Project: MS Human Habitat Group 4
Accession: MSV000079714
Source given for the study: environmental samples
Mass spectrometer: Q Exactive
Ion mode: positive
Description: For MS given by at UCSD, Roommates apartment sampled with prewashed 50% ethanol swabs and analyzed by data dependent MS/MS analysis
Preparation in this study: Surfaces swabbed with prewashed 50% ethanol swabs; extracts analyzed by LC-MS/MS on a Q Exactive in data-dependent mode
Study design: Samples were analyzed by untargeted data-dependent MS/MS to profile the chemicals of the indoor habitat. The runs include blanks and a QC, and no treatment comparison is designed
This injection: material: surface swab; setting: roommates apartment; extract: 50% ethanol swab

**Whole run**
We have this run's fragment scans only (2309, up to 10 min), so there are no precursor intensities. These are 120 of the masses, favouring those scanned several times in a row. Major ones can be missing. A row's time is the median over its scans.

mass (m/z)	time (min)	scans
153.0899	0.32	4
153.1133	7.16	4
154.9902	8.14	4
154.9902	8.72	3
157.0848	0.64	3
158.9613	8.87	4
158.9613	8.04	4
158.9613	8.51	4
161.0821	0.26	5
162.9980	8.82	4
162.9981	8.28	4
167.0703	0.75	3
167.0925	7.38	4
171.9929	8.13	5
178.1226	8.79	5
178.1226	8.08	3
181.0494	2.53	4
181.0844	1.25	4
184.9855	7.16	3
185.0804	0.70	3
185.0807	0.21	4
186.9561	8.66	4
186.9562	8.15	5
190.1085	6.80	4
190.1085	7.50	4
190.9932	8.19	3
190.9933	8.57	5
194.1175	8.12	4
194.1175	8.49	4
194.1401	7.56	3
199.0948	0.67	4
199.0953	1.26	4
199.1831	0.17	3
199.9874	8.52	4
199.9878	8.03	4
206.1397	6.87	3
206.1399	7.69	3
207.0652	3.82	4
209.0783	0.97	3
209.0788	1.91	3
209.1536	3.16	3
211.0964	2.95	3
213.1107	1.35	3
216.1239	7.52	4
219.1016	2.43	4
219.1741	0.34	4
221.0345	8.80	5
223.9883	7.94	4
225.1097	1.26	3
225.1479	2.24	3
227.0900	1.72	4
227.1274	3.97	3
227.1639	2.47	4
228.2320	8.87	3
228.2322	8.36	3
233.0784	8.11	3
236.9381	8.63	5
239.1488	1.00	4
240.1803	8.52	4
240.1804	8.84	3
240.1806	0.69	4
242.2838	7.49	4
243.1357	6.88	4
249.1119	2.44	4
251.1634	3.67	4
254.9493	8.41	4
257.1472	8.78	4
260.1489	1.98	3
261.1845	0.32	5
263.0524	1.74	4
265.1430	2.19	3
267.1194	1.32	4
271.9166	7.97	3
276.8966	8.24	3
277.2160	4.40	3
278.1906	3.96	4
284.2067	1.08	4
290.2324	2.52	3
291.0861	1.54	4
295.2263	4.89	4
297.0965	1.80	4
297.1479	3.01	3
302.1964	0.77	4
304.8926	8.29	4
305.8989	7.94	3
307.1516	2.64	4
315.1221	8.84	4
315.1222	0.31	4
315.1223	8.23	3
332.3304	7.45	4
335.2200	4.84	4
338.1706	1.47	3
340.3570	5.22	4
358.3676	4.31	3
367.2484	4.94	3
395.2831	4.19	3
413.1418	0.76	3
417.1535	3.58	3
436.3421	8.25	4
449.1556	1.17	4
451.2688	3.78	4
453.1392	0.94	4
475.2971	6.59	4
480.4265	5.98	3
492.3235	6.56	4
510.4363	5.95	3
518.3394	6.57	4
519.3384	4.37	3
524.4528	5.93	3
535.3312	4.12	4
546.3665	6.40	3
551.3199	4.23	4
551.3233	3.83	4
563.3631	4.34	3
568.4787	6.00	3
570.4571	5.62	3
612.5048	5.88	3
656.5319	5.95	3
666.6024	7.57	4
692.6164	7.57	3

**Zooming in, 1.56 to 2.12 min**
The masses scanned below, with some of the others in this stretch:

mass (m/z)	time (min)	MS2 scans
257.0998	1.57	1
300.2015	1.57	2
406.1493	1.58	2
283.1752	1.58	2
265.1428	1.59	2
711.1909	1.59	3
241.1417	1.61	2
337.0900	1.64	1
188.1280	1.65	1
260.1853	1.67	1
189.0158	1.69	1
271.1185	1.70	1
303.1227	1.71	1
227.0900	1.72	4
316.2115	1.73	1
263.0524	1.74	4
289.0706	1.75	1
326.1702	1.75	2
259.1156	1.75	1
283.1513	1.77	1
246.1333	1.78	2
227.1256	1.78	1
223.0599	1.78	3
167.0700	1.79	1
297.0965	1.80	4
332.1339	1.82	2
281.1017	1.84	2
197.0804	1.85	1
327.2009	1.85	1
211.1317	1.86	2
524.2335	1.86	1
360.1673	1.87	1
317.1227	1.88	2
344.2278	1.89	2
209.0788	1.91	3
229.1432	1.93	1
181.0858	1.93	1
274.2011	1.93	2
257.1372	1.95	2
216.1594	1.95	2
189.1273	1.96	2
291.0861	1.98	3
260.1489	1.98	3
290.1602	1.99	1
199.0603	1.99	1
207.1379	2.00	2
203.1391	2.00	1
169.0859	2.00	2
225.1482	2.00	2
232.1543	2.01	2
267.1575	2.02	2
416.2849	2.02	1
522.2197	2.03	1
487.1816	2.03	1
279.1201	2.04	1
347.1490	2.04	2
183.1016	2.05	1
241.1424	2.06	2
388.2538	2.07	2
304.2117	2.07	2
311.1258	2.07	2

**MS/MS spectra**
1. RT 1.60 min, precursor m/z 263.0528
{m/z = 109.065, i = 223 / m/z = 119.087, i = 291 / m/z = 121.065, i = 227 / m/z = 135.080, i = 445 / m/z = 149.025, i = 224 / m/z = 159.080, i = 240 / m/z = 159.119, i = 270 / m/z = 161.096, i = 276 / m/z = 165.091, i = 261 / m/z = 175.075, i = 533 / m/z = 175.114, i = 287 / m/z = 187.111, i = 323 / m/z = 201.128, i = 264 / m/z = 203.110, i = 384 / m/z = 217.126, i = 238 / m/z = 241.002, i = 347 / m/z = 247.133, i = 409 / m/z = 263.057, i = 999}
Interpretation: Small ions: 135.080 C9H11O+, 121.065 C8H9O+, 109.065 C7H9O+.

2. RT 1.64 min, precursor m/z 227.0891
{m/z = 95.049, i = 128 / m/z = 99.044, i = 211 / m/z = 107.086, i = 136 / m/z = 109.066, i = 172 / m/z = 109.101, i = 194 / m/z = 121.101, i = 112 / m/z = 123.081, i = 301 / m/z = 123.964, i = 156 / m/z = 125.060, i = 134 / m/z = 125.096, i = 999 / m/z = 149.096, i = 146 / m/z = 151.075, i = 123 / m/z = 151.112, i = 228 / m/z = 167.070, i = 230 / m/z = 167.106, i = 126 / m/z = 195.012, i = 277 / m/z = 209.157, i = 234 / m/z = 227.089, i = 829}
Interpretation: Ion C9H16NaO5+, likely [M+Na]+ of C9H16O5; structure open. Another ion of the same compound would help confirm this. Estimated probability 0.88.
Peak formulas, by exact mass: 95.049 C6H7O+; 99.044 C5H7O2+; 107.086 C8H11+; 109.101 C8H13+; 125.060 C7H9O2+; 151.075 C9H11O2+; 167.070 C9H11O3+; 227.089 C9H16NaO5+ (precursor)

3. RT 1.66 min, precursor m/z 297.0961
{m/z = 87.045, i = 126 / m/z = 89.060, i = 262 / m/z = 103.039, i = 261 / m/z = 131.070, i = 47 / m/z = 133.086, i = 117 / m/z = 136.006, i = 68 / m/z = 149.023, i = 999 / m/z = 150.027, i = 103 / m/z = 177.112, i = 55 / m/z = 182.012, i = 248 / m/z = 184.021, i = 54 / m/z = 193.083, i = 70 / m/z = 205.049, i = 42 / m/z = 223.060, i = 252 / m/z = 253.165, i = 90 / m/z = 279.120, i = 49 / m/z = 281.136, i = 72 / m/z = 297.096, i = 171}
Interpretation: Best ion formula, uncertain: C14H17O7+. Estimated probability 0.59.
Peak formulas, by exact mass: 87.045 C4H7O2+; 89.060 C4H9O2+; 103.039 C4H7O3+; 131.070 C6H11O3+; 133.086 C6H13O3+; 149.023 C8H5O3+; 205.049 C11H9O4+ loss of C3H8O3; 223.060 C11H11O5+ loss of C3H6O2; 297.096 C14H17O7+ (precursor)

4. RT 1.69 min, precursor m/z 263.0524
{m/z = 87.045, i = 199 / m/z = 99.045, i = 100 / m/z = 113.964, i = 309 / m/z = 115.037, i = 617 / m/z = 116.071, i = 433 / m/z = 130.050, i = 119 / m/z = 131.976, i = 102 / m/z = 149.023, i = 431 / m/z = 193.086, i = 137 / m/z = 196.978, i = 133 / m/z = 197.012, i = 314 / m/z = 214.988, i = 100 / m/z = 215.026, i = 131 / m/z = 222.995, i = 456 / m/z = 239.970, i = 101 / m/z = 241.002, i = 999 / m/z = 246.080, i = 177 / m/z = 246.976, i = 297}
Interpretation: Small ions: 130.050 C5H8NO3+, 116.071 C5H10NO2+.

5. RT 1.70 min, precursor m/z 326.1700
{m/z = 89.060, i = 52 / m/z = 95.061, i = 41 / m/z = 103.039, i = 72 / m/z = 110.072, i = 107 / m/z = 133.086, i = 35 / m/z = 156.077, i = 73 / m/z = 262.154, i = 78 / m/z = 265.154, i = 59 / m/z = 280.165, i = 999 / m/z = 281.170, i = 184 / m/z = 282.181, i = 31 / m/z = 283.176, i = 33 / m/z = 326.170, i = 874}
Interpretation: Ion C15H24N3O5+, likely [M+H]+ of C15H23N3O5; structure open. Estimated probability 0.81. Likely class: Carboxylic acids and derivatives.
Peak formulas, by exact mass: 89.060 C4H9O2+; 95.061 C5H7N2+; 103.039 C4H7O3+; 110.072 C5H8N3+; 156.077 C6H10N3O2+; 262.154 C14H20N3O2+ loss of CH2O2 + H2O; 265.154 C14H21N2O3+ loss of CH3NO2; 280.165 C14H22N3O3+ loss of CH2O2; 326.170 C15H24N3O5+ (precursor)
Chance of each structure for C15H23N3O5 [M+H]+: O=C(O)CCCCCCCC(=O)NC(Cc1cnc[nH]1)C(=O)O (in silico), p=0.20; none of these, p=0.80

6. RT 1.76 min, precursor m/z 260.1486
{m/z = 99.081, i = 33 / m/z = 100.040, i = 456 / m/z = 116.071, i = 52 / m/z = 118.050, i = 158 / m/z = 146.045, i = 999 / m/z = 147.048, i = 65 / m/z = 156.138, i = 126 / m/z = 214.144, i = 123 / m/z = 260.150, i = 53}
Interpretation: Ion C12H22NO5+, likely [M+H]+ of C12H21NO5; structure open. Estimated probability 0.98. Likely class: Carboxylic acids and derivatives.
Peak formulas, by exact mass: 100.040 C4H6NO2+; 116.071 C5H10NO2+; 118.050 C4H8NO3+; 146.045 C5H8NO4+; 156.138 C9H18NO+; 214.144 C11H20NO3+ loss of CH2O2; 260.150 C12H22NO5+ (precursor)
Chance of each structure for C12H21NO5 [M+H]+: CCCCCC(=O)CC(NC(C)C(=O)O)C(=O)O (in silico), p=0.20; none of these, p=0.80

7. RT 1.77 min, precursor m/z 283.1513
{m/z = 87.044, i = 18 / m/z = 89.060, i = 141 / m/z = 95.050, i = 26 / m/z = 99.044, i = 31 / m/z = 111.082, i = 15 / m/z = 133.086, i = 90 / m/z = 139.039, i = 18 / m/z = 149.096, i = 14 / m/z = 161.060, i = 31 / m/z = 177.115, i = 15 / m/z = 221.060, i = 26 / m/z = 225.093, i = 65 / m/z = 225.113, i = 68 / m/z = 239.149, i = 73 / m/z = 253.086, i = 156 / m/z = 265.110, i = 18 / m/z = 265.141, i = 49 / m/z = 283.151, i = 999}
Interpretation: Best ion formula, uncertain: C13H24NaO5+.

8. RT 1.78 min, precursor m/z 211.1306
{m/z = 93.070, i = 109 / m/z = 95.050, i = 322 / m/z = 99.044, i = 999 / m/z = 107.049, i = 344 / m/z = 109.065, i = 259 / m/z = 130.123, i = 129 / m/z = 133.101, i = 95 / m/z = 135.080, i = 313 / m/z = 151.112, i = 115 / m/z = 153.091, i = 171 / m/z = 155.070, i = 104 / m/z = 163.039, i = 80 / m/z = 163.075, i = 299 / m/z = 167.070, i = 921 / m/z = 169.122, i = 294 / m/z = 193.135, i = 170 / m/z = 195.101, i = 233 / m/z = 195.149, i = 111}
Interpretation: Small ions: 135.080 C9H11O+, 130.123 C7H16NO+.

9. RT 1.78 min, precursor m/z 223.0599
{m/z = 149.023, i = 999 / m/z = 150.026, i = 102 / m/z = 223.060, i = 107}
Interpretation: Ion C11H11O5+, likely [M+H]+ of C11H10O5; structure open. Estimated probability 0.77.
Peak formulas, by exact mass: 149.023 C8H5O3+ loss of C3H6O2; 223.060 C11H11O5+ (precursor)
Chance of each structure for C11H10O5 [M+H]+: 2-(oxiran-2-ylmethoxycarbonyl)benzoic acid, O=C(O)c1ccccc1C(=O)OCC1CO1, p=0.08; 4-hydroxy-4,5-dihydro-3H-2,6-benzodioxonine-1,7-dione, O=C1OCC(O)COC(=O)c2ccccc21, p=0.06; none of these, p=0.86

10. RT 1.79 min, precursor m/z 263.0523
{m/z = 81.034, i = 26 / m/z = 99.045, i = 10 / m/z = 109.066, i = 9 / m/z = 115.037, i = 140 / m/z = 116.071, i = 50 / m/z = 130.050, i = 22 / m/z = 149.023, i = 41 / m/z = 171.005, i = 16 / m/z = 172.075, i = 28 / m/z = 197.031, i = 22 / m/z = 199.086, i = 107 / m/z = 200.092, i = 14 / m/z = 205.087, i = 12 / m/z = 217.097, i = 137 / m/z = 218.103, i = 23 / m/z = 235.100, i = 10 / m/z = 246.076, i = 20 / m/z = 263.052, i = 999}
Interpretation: Small ions: 130.050 C5H8NO3+, 116.071 C5H10NO2+, 81.034 C5H5O+.

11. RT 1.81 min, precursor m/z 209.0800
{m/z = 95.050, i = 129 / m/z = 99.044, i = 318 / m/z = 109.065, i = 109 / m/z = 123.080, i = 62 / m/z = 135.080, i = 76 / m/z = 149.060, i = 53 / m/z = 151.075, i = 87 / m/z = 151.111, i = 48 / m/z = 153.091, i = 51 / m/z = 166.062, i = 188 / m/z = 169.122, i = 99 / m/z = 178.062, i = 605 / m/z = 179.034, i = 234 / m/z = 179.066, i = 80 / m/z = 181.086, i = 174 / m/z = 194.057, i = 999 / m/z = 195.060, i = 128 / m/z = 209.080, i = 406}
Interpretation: Ion C11H13O4+, likely [M+H]+ of C11H12O4; structure open. Estimated probability 0.82.
Peak formulas, by exact mass: 95.050 C6H7O+; 99.044 C5H7O2+; 109.065 C7H9O+; 135.080 C9H11O+ loss of C2H2O3; 149.060 C9H9O2+ loss of C2H4O2; 151.075 C9H11O2+ loss of C2H2O2; 153.091 C9H13O2+ loss of C2O2; 166.062 C9H10O3+•; 178.062 C10H10O3+•; 179.034 C9H7O4+ loss of C2H6; 181.086 C10H13O3+ loss of CO; 194.057 C10H10O4+•; 209.080 C11H13O4+ (precursor)
Chance of each structure for C11H12O4 [M+H]+: 4,6,7-trimethoxy-1-benzofuran, COc1cc(OC)c2ccoc2c1OC, p=0.21; 4,5,7-trimethoxy-2-benzofuran, COc1cc(OC)c2cocc2c1OC, p=0.04; 4,5,6-trimethoxy-1-benzofuran, COc1cc2occc2c(OC)c1OC, p=0.04; none of these, p=0.71

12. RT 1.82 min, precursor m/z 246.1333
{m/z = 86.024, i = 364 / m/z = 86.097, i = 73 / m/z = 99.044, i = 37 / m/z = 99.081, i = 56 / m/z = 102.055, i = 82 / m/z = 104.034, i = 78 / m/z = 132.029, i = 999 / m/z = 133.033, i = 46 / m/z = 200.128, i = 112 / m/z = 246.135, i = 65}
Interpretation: Ion C11H20NO5+, likely [M+H]+ of C11H19NO5; structure open. Estimated probability 0.98. Likely class: Carboxylic acids and derivatives.
Peak formulas, by exact mass: 86.024 C3H4NO2+; 86.097 C5H12N+; 99.081 C6H11O+; 102.055 C4H8NO2+; 104.034 C3H6NO3+; 132.029 C4H6NO4+; 200.128 C10H18NO3+ loss of CH2O2; 246.135 C11H20NO5+ (precursor)
Chance of each structure for C11H19NO5 [M+H]+: CCCCCC(=O)CC(NCC(=O)O)C(=O)O (in silico), p=0.20; none of these, p=0.80

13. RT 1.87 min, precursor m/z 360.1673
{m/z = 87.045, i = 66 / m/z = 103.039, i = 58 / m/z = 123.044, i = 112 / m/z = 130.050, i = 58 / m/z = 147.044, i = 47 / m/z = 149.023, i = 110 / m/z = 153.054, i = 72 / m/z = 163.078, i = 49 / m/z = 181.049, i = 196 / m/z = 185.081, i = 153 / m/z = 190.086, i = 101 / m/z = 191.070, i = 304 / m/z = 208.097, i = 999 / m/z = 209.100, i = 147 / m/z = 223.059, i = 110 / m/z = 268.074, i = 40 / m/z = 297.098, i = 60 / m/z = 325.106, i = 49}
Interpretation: Small ions: 130.050 C5H8NO3+, 123.044 C7H7O2+, 103.039 C4H7O3+, 87.045 C4H7O2+.

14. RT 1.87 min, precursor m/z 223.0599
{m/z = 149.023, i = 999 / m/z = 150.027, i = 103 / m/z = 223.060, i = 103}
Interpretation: Ion C11H11O5+, likely [M+H]+ of C11H10O5; structure open. Estimated probability 0.77.
Peak formulas, by exact mass: 149.023 C8H5O3+ loss of C3H6O2; 223.060 C11H11O5+ (precursor)
Chance of each structure for C11H10O5 [M+H]+: 2-(oxiran-2-ylmethoxycarbonyl)benzoic acid, O=C(O)c1ccccc1C(=O)OCC1CO1, p=0.08; 4-hydroxy-4,5-dihydro-3H-2,6-benzodioxonine-1,7-dione, O=C1OCC(O)COC(=O)c2ccccc21, p=0.06; none of these, p=0.86

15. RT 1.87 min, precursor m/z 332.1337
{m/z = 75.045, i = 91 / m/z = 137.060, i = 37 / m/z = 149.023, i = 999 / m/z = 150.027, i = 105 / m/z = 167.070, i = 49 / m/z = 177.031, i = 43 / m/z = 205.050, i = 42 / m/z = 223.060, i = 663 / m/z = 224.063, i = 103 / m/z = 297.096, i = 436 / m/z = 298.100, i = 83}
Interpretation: Tentatively bis(2,3-dihydroxypropyl) benzene-1,2-dicarboxylate, O=C(OCC(O)CO)c1ccccc1C(=O)OCC(O)CO or a related isomer (C14H18O8, [M+NH4]+). Estimated probability 0.50. Likely class: Benzene and substituted derivatives.
Peak formulas, by exact mass: 75.045 C3H7O2+; 149.023 C8H5O3+; 167.070 C9H11O3+; 205.050 C11H9O4+; 223.060 C11H11O5+; 297.096 C14H17O7+ loss of H2O + NH3
Chance of each structure for C14H18O8 [M+NH4]+: bis(2,3-dihydroxypropyl) benzene-1,2-dicarboxylate, O=C(OCC(O)CO)c1ccccc1C(=O)OCC(O)CO, p=0.35; bis(2,3-dihydroxypropyl) benzene-1,4-dicarboxylate, O=C(OCC(O)CO)c1ccc(C(=O)OCC(O)CO)cc1, p=0.05; none of these, p=0.60

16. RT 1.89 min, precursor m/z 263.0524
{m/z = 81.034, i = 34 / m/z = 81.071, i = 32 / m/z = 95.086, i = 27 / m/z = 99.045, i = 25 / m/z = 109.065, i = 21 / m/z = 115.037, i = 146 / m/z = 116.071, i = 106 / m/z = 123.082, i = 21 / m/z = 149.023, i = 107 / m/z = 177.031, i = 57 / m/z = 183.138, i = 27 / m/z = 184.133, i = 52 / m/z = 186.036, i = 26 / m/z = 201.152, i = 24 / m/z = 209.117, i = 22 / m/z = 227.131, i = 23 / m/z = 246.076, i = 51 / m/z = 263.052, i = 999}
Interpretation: Best ion formula, uncertain: C11H12NaO6+.

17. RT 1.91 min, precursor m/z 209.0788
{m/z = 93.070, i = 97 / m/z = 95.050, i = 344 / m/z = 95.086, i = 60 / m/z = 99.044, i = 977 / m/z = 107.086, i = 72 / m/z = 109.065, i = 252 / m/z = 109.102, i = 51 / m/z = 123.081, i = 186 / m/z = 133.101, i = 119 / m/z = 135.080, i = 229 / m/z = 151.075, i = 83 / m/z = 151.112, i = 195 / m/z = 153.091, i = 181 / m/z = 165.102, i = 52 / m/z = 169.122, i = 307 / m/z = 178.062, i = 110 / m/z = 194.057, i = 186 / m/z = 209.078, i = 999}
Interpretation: Small ions: 135.080 C9H11O+, 133.101 C10H13+, 109.102 C8H13+, 109.065 C7H9O+, 107.086 C8H11+, 99.044 C5H7O2+, 95.086 C7H11+, 95.050 C6H7O+, 93.070 C7H9+.

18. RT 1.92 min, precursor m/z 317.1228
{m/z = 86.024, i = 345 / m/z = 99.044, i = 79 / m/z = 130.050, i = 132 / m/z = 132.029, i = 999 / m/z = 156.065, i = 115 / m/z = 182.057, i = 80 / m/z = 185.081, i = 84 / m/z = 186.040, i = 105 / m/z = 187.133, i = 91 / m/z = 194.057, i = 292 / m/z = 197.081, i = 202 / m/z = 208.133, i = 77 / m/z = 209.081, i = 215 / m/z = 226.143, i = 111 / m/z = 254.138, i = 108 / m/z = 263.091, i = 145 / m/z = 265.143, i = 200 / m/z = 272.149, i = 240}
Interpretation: The ion is C14H21O8+. This scan alone may not settle the call. Some main peaks are unassigned, so the spectrum may be mixed.

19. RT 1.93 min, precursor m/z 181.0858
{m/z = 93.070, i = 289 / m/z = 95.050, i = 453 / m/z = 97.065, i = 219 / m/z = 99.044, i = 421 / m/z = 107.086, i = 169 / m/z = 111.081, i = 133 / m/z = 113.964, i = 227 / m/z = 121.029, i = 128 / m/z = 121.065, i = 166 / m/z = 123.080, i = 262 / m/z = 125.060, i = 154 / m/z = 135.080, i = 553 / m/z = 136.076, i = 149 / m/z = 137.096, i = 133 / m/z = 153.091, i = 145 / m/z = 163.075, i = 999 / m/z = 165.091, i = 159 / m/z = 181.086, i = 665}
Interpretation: The ion is C10H13O3+. Estimated probability 1.00.
Peak formulas, by exact mass: 93.070 C7H9+ loss of C3H4O3; 95.050 C6H7O+ loss of C4H6O2; 97.065 C6H9O+ loss of C4H4O2; 99.044 C5H7O2+ loss of C5H6O; 107.086 C8H11+ loss of C2H2O3; 111.081 C7H11O+ loss of C3H2O2; 121.029 C7H5O2+ loss of C3H8O; 121.065 C8H9O+ loss of C2H4O2; 125.060 C7H9O2+ loss of C3H4O; 135.080 C9H11O+ loss of CH2O2; 137.096 C9H13O+ loss of CO2; 153.091 C9H13O2+ loss of CO; 163.075 C10H11O2+ loss of H2O; 181.086 C10H13O3+ (precursor)

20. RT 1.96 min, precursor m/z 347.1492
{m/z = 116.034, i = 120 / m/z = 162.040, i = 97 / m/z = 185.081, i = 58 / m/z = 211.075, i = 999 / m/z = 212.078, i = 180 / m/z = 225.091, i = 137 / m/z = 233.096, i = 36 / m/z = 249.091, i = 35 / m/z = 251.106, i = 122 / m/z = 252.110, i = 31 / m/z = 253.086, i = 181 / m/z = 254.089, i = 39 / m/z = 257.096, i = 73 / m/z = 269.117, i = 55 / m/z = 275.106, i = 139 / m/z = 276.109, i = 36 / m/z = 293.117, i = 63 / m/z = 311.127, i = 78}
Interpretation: Tentatively Oc1ccc2cc1-c1cc(ccc1O)CC(O)C(O)CC(O)C(O)C2 or a related isomer (C19H22O6, [M+H]+). Estimated probability 0.51.
Peak formulas, by exact mass: 185.081 C9H13O4+; 211.075 C14H11O2+; 225.091 C15H13O2+; 251.106 C17H15O2+; 253.086 C16H13O3+; 257.096 C19H13O+; 269.117 C17H17O3+ loss of C2H6O3; 275.106 C19H15O2+; 293.117 C19H17O3+ loss of 3 H2O; 311.127 C19H19O4+ loss of 2 H2O
Chance of each structure for C19H22O6 [M+H]+: Oc1ccc2cc1-c1cc(ccc1O)CC(O)C(O)CC(O)C(O)C2, p=0.35; Oc1ccc2cc1-c1cc(ccc1O)CC(O)C(O)C(O)CC(O)C2, p=0.11; none of these, p=0.54

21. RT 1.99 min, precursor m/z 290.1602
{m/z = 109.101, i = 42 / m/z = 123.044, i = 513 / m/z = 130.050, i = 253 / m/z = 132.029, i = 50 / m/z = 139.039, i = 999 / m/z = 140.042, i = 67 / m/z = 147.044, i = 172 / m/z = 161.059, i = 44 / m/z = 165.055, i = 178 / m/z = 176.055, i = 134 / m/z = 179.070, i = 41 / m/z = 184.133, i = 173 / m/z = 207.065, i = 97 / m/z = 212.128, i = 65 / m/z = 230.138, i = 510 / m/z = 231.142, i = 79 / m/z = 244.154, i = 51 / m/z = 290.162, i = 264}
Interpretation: Ion C13H24NO6+, likely [M+H]+ of C13H23NO6; structure open. Estimated probability 0.98. Likely class: Carboxylic acids and derivatives.
Peak formulas, by exact mass: 109.101 C8H13+; 123.044 C7H7O2+; 130.050 C5H8NO3+; 132.029 C4H6NO4+; 139.039 C7H7O3+; 147.044 C9H7O2+; 161.059 C10H9O2+; 176.055 C6H10NO5+; 179.070 C10H11O3+; 184.133 C10H18NO2+; 212.128 C11H18NO3+ loss of C2H6O3; 230.138 C11H20NO4+ loss of C2H4O2; 244.154 C12H22NO4+ loss of CH2O2; 290.162 C13H24NO6+ (precursor)

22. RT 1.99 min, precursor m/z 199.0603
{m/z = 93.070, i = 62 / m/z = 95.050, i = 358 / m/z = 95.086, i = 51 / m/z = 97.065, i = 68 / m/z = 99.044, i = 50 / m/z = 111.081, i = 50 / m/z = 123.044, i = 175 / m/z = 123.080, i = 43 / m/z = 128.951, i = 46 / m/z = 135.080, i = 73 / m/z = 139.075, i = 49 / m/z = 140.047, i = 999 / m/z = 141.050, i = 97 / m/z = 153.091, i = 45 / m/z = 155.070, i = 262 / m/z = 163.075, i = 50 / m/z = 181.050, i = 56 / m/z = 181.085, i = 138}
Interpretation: Ion C9H11O5+, likely [M+H]+ of C9H10O5; structure open. Estimated probability 0.94. Likely class: Benzene and substituted derivatives.
Peak formulas, by exact mass: 93.070 C7H9+; 95.050 C6H7O+; 97.065 C6H9O+; 99.044 C5H7O2+; 111.081 C7H11O+ loss of C2O4; 123.044 C7H7O2+ loss of C2H4O3; 140.047 C7H8O3+•; 155.070 C8H11O3+ loss of CO2; 181.050 C9H9O4+ loss of H2O

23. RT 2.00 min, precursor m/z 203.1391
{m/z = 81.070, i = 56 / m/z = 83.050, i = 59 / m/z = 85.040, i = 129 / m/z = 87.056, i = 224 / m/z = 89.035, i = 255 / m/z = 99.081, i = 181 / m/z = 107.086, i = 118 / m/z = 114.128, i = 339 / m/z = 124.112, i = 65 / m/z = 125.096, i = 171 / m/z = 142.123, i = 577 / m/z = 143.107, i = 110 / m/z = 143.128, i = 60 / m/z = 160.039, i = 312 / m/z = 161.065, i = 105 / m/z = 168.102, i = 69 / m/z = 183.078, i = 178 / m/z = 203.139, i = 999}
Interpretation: The ion is C9H19N2O3+. Estimated probability 0.99.
Peak formulas, by exact mass: 81.070 C6H9+; 83.050 C5H7O+; 85.040 C3H5N2O+; 87.056 C3H7N2O+; 89.035 C2H5N2O2+; 99.081 C6H11O+; 107.086 C8H11+; 114.128 C7H16N+ loss of C2H3NO3; 124.112 C8H14N+ loss of CH5NO3; 142.123 C8H16NO+ loss of CH3NO2; 143.107 C8H15O2+ loss of CH4N2O; 168.102 C9H14NO2+ loss of H2O + NH3; 203.139 C9H19N2O3+ (precursor)

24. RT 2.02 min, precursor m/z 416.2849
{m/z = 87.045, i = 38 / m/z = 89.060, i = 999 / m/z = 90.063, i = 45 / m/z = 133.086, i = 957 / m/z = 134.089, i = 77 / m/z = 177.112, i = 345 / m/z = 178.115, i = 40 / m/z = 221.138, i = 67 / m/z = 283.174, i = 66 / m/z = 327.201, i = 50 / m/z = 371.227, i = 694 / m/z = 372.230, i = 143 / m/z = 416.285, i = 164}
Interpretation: Ion C18H42NO9+, likely [M+NH4]+ of C18H38O9; structure open. Estimated probability 0.84. Likely class: Organooxygen compounds.
Peak formulas, by exact mass: 89.060 C4H9O2+; 133.086 C6H13O3+; 177.112 C8H17O4+; 221.138 C10H21O5+; 283.174 C12H27O7+; 327.201 C14H31O8+ loss of C4H11NO; 371.227 C16H35O9+ loss of C2H7N; 416.285 C18H42NO9+ (precursor)
Chance of each structure for C18H38O9 [M+NH4]+: 3,6,9,12,15,18,21,24-octaoxahexacosan-1-ol, CCOCCOCCOCCOCCOCCOCCOCCOCCO, p=0.41; none of these, p=0.59

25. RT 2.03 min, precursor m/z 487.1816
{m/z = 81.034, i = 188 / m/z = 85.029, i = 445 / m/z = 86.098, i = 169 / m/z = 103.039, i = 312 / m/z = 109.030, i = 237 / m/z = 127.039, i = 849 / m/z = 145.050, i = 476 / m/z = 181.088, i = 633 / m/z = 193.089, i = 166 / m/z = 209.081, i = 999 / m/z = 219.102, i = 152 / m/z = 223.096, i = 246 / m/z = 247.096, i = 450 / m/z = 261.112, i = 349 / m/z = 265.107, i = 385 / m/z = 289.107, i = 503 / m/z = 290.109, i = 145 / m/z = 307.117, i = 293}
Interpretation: Small ions: 127.039 C6H7O3+, 103.039 C4H7O3+, 85.029 C4H5O2+, 81.034 C5H5O+.

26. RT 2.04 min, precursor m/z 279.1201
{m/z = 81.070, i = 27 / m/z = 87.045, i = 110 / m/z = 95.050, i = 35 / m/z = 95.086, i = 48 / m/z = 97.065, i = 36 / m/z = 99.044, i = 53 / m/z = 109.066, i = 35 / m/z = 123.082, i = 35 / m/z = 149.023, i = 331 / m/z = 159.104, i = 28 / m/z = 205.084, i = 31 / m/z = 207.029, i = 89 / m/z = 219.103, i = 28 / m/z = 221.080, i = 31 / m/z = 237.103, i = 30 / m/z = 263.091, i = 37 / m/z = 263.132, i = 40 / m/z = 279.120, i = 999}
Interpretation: Best ion formula, uncertain: C13H20NaO5+. Estimated probability 0.61.
Peak formulas, by exact mass: 81.070 C6H9+; 87.045 C4H7O2+; 95.050 C6H7O+; 95.086 C7H11+; 97.065 C6H9O+; 99.044 C5H7O2+; 149.023 C8H5O3+; 205.084 C10H14NaO3+ loss of C3H6O2; 221.080 C10H14NaO4+ loss of C3H6O; 279.120 C13H20NaO5+ (precursor)

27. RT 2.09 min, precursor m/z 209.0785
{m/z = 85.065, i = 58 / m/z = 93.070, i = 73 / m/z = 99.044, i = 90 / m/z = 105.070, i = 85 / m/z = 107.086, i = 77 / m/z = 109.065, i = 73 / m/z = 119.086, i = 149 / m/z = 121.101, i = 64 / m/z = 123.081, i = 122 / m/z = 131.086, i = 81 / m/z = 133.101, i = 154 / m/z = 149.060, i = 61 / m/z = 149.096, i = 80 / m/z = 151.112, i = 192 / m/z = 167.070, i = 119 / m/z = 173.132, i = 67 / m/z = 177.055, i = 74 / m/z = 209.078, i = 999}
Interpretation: Small ions: 109.065 C7H9O+, 107.086 C8H11+, 99.044 C5H7O2+, 93.070 C7H9+, 85.065 C5H9O+.

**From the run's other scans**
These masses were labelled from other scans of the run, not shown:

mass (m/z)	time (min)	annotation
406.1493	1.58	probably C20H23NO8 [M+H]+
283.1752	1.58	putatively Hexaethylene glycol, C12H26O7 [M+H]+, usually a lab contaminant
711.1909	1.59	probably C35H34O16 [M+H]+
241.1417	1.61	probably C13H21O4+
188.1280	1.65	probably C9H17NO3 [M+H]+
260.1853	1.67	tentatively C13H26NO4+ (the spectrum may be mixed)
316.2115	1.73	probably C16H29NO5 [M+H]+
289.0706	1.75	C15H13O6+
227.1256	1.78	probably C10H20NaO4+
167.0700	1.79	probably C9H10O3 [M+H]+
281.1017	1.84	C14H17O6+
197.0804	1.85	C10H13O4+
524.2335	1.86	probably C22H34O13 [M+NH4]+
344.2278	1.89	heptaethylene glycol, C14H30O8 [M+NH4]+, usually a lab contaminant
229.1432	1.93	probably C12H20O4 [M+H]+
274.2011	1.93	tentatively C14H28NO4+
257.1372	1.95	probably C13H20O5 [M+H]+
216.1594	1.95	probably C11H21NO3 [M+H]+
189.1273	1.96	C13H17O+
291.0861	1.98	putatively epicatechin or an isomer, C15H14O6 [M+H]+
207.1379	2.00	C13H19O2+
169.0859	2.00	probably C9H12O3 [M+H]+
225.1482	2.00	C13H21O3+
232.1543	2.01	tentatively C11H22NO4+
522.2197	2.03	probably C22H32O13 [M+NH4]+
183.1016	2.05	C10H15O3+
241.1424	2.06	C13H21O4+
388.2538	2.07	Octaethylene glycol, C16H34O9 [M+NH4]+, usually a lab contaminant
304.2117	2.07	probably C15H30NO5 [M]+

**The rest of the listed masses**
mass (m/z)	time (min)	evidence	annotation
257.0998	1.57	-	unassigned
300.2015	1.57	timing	probably [M+NH4]+ of the molecule that gives 283.1752 (putatively Hexaethylene glycol), usually a lab contaminant
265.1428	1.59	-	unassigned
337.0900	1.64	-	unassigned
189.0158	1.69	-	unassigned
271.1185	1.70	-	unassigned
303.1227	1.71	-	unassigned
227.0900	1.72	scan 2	probably C9H16O5 [M+Na]+
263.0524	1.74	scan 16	tentatively C11H12NaO6+
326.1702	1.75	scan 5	probably C15H23N3O5 [M+H]+
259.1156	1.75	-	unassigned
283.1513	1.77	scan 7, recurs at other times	tentatively C13H24NaO5+ (perhaps background, or a peak's tail)
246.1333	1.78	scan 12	probably C11H19NO5 [M+H]+
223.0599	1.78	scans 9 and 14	probably C11H10O5 [M+H]+
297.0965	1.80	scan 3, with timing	probably [M+H-H2O]+ of the molecule that gives 332.1339 (C14H18O8), usually a lab contaminant
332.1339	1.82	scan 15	tentatively bis(2,3-dihydroxypropyl) benzene-1,2-dicarboxylate or an isomer, C14H18O8 [M+NH4]+, usually a lab contaminant
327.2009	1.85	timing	probably [M+H]+ of the molecule that gives 344.2278 (heptaethylene glycol), usually a lab contaminant
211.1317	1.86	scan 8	unassigned
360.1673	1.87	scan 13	unassigned
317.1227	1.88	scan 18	probably C14H21O8+ (the spectrum may be mixed)
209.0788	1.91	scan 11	probably C11H12O4 [M+H]+
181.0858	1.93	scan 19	C10H13O3+
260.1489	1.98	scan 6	probably C12H21NO5 [M+H]+
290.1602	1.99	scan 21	probably C13H23NO6 [M+H]+
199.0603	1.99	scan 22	probably C9H10O5 [M+H]+
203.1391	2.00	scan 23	C9H19N2O3+
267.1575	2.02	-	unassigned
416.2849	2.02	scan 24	probably C18H38O9 [M+NH4]+, in a PEG-type series, so probably a contaminant
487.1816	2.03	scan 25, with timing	probably [M+H-H2O]+ of the molecule that gives 522.2197 (C22H32O13)
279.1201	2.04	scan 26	tentatively C13H20NaO5+
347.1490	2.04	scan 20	tentatively Oc1ccc2cc1-c1cc(ccc1O)CC(O)C(O)CC(O)C(O)C2 or an isomer, C19H22O6 [M+H]+
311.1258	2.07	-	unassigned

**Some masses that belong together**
- At 1.58 min, 2 masses probably come from one molecule, putatively Hexaethylene glycol (C12H26O7), usually a lab contaminant: 283.1752 [M+H]+ and 300.2015 [M+NH4]+.
- At 1.82 min, 2 masses probably come from one molecule, tentatively bis(2,3-dihydroxypropyl) benzene-1,2-dicarboxylate or an isomer (C14H18O8), usually a lab contaminant: 332.1339 [M+NH4]+ and 297.0965 [M+H-H2O]+.
- At 1.89 min, 2 masses probably come from one molecule, heptaethylene glycol (C14H30O8), usually a lab contaminant: 344.2278 [M+NH4]+ and 327.2009 [M+H]+.
- At 2.03 min, 2 masses probably come from one molecule, C22H32O13: 522.2197 [M+NH4]+ and 487.1816 [M+H-H2O]+.